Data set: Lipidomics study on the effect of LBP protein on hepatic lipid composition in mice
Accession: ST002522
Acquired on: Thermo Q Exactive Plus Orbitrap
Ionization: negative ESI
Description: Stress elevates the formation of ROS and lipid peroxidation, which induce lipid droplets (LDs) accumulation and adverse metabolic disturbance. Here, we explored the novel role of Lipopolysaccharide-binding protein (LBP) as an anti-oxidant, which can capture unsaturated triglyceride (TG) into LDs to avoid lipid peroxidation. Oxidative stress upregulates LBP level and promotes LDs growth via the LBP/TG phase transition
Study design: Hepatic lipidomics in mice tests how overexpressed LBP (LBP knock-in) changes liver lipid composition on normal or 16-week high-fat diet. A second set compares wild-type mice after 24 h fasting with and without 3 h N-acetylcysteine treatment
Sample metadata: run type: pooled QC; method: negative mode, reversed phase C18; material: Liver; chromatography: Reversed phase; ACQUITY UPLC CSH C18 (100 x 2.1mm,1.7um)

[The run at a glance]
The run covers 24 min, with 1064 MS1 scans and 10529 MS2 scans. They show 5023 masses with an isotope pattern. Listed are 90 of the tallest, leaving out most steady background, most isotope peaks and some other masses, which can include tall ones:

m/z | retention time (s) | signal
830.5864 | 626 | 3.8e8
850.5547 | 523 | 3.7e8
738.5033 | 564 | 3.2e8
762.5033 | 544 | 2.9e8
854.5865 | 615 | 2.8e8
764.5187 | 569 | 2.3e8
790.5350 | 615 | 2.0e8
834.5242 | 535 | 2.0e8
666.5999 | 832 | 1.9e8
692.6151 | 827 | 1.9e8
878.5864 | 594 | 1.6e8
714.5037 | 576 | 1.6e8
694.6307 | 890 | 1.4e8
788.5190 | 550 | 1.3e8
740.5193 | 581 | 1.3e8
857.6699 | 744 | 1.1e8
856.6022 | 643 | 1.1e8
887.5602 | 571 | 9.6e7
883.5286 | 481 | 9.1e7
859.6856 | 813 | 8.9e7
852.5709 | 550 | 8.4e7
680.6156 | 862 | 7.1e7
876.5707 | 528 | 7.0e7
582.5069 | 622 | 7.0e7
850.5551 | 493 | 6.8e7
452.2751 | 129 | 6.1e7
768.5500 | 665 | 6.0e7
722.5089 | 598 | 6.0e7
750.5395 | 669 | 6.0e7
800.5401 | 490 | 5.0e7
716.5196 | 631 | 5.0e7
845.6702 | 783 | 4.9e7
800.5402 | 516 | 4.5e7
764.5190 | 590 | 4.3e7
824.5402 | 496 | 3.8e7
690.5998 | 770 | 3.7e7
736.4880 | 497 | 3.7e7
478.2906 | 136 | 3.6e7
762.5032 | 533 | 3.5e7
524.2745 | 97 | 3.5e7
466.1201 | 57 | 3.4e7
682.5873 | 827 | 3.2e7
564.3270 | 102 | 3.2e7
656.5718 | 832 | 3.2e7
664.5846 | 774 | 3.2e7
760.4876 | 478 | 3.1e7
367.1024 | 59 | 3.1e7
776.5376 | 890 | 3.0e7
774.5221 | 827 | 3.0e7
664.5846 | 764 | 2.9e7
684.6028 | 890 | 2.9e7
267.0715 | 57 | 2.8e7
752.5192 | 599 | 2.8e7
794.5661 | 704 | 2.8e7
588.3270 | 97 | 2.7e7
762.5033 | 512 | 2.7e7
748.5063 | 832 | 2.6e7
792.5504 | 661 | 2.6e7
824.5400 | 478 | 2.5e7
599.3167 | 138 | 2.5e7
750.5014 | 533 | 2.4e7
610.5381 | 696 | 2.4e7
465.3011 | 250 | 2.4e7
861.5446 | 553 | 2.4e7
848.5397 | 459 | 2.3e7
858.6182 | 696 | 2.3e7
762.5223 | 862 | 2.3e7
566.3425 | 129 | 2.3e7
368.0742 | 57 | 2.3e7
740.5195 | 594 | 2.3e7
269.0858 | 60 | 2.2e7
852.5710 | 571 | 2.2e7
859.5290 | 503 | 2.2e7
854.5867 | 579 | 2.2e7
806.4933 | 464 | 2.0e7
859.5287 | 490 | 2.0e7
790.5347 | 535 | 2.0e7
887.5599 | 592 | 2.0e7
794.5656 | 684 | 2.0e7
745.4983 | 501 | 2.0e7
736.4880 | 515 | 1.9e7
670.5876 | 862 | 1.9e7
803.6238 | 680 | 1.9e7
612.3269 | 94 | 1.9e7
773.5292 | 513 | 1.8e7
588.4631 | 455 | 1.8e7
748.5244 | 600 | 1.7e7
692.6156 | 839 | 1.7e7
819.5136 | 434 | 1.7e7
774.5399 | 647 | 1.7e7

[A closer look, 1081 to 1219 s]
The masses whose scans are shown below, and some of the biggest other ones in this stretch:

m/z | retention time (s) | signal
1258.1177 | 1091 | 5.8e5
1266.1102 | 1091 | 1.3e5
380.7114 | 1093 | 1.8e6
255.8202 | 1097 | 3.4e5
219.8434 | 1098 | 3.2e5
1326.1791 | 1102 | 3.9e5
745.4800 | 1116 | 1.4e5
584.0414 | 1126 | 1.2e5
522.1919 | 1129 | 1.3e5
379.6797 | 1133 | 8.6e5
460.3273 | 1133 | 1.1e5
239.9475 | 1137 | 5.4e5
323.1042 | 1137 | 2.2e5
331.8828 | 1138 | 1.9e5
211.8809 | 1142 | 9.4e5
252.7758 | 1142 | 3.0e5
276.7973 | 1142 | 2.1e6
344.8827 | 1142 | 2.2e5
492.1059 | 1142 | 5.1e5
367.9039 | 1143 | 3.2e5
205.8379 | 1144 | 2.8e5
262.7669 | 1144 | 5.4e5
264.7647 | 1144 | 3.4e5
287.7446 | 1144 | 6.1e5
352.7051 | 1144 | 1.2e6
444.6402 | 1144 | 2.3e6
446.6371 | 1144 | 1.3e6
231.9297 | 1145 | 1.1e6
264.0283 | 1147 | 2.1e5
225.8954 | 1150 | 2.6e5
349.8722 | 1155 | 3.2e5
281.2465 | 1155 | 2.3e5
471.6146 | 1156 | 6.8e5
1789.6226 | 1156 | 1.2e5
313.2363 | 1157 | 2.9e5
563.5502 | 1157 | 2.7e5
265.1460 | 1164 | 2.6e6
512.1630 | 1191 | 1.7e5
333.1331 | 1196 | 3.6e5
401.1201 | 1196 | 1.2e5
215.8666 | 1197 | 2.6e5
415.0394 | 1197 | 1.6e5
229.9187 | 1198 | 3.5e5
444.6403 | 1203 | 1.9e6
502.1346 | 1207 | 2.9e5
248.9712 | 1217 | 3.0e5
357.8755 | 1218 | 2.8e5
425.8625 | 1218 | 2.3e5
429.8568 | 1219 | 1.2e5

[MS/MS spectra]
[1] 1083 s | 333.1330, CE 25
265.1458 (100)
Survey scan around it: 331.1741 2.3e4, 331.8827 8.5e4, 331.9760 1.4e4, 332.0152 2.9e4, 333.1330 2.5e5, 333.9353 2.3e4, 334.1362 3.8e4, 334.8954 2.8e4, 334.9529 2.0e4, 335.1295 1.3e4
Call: Tentatively Dodecyl sulfate, CCCCCCCCCCCCOS(=O)(=O)O or a related isomer (C12H26O4S, [M-H+HCOONa]-). This ion alone may not settle the call. Confidence 0.60.
Peak assignments:
- 265.1458 = C12H25O4S- loss of CHNaO2

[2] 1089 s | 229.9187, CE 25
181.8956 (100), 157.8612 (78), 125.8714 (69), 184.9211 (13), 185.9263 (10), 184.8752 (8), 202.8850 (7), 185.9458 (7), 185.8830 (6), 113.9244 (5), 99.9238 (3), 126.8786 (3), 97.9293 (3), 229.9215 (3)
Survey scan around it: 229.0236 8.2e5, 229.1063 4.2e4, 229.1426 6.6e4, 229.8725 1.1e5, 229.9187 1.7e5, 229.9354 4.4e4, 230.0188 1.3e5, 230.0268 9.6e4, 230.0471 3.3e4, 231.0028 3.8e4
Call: Likely inorganic or metal-containing ion. Confidence 0.80. The spectrum may be mixed.

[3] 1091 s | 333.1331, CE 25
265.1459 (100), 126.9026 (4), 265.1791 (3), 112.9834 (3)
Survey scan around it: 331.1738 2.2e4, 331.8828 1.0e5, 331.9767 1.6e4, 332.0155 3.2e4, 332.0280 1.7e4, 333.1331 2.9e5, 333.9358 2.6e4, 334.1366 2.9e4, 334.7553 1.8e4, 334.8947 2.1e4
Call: [M-H+HCOONa]- of C12H26O4S; probably Dodecyl sulfate, CCCCCCCCCCCCOS(=O)(=O)O or a near isomer. This ion alone may not settle the call. Confidence 0.74.
Peak assignments:
- 265.1459 = C12H25O4S- loss of CHNaO2

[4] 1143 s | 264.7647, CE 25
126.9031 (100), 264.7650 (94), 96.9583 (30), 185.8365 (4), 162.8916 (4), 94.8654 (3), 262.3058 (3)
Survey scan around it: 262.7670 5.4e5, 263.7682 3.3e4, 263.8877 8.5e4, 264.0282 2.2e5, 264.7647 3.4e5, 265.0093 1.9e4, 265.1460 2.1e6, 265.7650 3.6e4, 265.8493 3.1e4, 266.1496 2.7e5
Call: Likely inorganic or metal-containing ion. Confidence 0.65. The spectrum may be mixed.

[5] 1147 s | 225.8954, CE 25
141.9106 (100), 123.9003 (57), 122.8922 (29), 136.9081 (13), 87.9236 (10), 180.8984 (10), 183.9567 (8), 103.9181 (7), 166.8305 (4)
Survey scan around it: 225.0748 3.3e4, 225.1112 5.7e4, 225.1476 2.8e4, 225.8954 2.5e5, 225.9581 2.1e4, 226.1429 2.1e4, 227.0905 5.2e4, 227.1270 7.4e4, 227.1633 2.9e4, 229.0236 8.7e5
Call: Likely inorganic or metal-containing ion. Confidence 0.80.

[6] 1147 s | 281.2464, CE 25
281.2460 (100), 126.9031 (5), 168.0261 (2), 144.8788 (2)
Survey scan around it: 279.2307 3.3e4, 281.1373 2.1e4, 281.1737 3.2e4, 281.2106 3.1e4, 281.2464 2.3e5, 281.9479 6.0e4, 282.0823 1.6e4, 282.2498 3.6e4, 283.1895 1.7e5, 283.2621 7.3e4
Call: Ion formula probably C18H33O2-. This scan alone may not settle the call.

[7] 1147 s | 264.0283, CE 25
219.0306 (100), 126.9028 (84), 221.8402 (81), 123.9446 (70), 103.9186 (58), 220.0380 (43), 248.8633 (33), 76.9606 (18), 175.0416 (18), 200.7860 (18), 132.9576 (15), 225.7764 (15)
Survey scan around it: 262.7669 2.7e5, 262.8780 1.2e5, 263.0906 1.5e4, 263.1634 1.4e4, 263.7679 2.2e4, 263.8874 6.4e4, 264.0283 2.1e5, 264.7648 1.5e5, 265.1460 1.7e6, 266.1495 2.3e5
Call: Likely inorganic or metal-containing ion. Confidence 0.80.

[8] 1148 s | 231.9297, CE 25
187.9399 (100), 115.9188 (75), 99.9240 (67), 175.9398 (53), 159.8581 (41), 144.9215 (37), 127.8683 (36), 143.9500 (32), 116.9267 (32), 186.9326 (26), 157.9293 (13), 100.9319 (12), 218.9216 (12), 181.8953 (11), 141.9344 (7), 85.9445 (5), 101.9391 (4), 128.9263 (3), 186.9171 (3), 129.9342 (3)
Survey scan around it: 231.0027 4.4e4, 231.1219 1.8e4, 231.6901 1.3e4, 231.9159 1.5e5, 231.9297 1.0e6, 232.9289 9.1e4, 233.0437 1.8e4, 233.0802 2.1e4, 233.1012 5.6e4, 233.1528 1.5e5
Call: Likely inorganic or metal-containing ion. Confidence 0.80.

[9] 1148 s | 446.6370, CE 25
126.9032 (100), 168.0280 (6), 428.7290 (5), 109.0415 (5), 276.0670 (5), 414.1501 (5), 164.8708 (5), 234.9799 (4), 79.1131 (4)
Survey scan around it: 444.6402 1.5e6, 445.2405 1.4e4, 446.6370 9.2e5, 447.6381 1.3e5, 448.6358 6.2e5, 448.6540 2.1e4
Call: Likely inorganic or metal-containing ion. Confidence 0.65.

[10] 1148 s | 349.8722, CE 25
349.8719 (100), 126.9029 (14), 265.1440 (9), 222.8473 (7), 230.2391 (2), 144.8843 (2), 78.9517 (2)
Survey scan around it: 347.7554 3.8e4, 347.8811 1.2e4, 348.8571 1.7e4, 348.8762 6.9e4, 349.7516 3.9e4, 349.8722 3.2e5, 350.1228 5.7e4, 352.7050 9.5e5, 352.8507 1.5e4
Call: Likely inorganic or metal-containing ion. Confidence 0.80.

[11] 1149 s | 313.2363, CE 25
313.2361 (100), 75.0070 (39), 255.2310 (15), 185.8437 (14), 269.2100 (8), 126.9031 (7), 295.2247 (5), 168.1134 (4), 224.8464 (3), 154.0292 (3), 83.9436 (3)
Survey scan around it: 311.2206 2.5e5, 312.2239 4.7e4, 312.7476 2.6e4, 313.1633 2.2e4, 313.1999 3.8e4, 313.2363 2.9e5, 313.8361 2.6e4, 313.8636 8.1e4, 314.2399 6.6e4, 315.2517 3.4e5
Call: Ion formula probably C18H33O4-. This scan alone may not settle the call.

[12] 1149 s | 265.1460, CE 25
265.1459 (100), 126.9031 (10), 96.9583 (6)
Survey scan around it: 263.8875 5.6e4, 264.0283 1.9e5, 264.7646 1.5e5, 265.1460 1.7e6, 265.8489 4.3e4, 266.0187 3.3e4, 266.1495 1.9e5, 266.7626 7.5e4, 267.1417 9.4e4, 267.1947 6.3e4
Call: Ion formula probably C12H25O4S-.

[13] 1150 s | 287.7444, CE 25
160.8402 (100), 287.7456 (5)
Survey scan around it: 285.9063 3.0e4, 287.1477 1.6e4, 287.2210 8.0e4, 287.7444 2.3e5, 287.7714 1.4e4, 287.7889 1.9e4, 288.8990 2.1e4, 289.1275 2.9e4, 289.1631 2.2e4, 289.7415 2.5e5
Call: Likely inorganic or metal-containing ion. Confidence 0.65.

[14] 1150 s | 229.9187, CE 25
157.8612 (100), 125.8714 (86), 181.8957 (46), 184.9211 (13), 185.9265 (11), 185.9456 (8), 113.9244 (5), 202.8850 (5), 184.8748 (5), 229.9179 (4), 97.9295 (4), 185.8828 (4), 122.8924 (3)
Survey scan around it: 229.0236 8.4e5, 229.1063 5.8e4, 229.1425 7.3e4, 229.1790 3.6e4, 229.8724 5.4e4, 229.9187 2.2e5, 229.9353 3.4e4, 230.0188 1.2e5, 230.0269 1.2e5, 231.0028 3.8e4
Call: Likely inorganic or metal-containing ion. Confidence 0.80. The spectrum may be mixed.

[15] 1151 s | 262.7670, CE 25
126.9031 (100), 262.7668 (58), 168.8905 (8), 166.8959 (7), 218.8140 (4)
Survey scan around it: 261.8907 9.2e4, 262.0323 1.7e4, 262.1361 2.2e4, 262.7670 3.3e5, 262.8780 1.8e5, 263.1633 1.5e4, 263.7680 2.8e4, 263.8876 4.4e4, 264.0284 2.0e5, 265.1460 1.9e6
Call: Likely inorganic or metal-containing ion. Confidence 0.80.

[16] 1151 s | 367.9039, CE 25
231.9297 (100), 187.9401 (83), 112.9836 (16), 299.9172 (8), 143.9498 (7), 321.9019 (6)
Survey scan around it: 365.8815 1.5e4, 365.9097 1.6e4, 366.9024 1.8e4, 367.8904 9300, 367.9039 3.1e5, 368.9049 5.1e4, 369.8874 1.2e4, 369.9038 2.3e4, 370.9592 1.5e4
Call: Likely inorganic or metal-containing ion. Confidence 0.80.

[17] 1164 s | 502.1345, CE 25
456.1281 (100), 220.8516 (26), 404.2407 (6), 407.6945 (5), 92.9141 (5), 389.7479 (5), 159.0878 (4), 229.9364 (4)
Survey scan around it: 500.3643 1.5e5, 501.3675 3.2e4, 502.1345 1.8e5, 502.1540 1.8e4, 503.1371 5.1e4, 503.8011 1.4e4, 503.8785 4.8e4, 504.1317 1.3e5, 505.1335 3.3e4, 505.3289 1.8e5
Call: Neutral losses: CH2O2 to 456.1281. Formula: undetermined. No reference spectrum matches.

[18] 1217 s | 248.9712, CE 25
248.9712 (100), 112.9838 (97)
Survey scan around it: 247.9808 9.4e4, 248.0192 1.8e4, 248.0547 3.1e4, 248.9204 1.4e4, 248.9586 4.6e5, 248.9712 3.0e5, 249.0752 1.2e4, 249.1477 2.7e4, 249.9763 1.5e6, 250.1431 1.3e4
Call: Likely inorganic or metal-containing ion. Confidence 0.80. The spectrum may be mixed.

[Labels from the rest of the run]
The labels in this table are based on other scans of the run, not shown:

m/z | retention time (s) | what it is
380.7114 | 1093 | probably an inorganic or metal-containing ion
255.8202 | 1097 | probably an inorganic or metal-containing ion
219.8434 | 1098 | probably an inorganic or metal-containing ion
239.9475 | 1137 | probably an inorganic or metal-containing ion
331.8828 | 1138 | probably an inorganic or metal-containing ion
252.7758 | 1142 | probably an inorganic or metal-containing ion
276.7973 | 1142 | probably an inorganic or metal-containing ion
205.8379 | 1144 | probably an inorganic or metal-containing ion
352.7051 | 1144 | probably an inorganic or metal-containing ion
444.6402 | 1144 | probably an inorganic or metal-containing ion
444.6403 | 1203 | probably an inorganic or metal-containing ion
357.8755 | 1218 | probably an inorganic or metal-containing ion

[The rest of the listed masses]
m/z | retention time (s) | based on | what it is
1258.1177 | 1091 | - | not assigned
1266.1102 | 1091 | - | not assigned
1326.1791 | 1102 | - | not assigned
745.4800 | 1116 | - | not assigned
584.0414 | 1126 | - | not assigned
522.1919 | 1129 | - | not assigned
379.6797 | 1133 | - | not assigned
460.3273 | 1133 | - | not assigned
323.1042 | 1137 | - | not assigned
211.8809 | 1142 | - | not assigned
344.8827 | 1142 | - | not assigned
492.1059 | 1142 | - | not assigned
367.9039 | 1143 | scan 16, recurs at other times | probably an inorganic or metal-containing ion (perhaps background, or a peak's tail)
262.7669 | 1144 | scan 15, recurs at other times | probably an inorganic or metal-containing ion (perhaps background, or a peak's tail)
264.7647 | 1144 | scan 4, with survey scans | probably an isotope peak of 262.7669
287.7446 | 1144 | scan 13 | probably an inorganic or metal-containing ion
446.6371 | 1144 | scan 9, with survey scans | probably an isotope peak of 444.6402
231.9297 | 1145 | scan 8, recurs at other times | probably an inorganic or metal-containing ion (perhaps background, or a peak's tail)
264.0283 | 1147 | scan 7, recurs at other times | probably an inorganic or metal-containing ion (perhaps background, or a peak's tail)
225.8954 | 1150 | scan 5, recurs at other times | probably an inorganic or metal-containing ion (perhaps background, or a peak's tail)
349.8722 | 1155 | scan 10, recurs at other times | probably an inorganic or metal-containing ion (perhaps background, or a peak's tail)
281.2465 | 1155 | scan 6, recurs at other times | tentatively C18H33O2- (perhaps background, or a peak's tail)
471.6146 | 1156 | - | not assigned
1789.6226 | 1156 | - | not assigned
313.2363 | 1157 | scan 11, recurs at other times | tentatively C18H33O4- (perhaps background, or a peak's tail)
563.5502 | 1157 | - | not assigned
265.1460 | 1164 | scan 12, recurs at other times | tentatively C12H25O4S- (perhaps background, or a peak's tail)
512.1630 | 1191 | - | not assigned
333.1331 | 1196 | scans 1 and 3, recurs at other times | likely Dodecyl sulfate or an isomer, C12H26O4S [M-H+HCOONa]-, usually a lab contaminant (perhaps background, or a peak's tail)
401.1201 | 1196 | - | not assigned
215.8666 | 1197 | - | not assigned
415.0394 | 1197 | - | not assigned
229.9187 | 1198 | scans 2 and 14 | probably an inorganic or metal-containing ion
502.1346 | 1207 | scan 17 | not assigned
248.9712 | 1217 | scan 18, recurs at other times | probably an inorganic or metal-containing ion (perhaps background, or a peak's tail)
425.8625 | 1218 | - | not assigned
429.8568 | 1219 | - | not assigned